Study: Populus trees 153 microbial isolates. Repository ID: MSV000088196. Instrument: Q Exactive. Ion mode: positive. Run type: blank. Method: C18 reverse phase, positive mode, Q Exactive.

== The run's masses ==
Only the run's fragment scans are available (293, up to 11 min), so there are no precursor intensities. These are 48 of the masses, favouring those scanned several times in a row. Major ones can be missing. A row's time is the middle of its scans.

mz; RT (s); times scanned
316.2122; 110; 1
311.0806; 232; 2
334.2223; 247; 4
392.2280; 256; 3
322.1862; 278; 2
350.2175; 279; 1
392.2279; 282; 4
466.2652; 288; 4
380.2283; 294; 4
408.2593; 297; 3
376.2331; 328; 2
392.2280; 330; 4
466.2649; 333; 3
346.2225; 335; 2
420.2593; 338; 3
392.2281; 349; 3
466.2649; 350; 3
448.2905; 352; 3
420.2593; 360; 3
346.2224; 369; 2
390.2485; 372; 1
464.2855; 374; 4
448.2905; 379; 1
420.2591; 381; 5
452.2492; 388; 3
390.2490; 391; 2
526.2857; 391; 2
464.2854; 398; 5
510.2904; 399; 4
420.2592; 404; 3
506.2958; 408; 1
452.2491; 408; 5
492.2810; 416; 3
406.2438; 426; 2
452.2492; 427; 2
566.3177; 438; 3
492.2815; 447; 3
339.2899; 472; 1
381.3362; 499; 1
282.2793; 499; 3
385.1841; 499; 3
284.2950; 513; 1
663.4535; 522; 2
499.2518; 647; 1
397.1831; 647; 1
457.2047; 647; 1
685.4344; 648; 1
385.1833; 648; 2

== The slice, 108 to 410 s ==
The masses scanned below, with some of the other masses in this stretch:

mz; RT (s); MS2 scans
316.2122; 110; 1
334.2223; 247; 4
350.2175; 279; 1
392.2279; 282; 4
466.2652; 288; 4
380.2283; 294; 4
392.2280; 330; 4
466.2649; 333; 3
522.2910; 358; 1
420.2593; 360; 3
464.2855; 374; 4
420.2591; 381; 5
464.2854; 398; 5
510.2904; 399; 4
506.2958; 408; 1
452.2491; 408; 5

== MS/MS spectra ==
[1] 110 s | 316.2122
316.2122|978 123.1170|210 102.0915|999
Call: C16H30NO5+; most likely C16H29NO5 as [M+H]+. No structure assigned. Class: Fatty Acyls.
Ranked candidates for C16H29NO5 [M+H]+:
  COC(=O)CCC(=O)OCCN1C(C)(C)CC(O)CC1(C)C (0.11)
  CC1(C)CC(OC(=O)CCCC(=O)O)CC(C)(C)N1CCO (in silico) (0.03)
  COC(=O)CCC(=O)OC1CC(C)(C)N(CCO)C(C)(C)C1 (in silico) (0.03)
  other (0.83)

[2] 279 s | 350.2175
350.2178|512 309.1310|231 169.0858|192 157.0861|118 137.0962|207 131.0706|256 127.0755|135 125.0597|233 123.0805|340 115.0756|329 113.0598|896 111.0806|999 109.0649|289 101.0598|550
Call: C16H32NO7+; most likely C16H28O7 as [M+NH4]+. No structure assigned.

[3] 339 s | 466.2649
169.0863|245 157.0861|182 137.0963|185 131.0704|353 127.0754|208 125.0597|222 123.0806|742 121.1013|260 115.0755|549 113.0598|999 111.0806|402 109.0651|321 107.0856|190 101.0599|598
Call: C21H40NO10+; most likely C21H36O10 as [M+NH4]+. No structure assigned.

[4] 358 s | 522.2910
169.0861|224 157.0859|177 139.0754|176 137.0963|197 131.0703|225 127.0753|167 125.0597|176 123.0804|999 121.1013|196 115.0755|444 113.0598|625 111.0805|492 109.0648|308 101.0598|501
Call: C24H44NO11+; most likely C24H40O11 as [M+NH4]+. No structure assigned.

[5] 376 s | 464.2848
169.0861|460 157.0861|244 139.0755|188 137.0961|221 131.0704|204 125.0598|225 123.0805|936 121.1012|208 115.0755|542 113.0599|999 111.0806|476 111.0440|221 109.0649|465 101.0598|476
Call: Fragments: 115.0755 C6H11O2+, 113.0599 C6H9O2+, 111.0806 C7H11O+, 101.0598 C5H9O2+. C22H42NO9+; most likely C22H38O9 as [M+NH4]+. No structure assigned.

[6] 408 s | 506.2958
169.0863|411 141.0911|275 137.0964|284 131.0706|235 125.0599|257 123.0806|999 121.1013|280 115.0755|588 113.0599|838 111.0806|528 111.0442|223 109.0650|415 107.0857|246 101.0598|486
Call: Ion formula C24H44NO10+; adduct and structure open.

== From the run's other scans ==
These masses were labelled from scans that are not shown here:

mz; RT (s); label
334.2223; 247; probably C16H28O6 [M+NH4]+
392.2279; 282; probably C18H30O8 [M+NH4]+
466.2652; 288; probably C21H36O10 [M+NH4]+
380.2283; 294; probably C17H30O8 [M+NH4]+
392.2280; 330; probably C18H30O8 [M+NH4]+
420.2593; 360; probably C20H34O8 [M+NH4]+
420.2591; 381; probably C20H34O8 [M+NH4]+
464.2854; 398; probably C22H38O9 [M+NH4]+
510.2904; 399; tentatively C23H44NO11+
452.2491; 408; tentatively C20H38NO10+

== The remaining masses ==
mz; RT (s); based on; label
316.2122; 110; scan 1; probably C16H29NO5 [M+H]+
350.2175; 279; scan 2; probably C16H28O7 [M+NH4]+
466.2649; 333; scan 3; probably C21H36O10 [M+NH4]+
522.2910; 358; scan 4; probably C24H40O11 [M+NH4]+
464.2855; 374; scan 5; probably C22H38O9 [M+NH4]+
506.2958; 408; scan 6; C24H44NO10+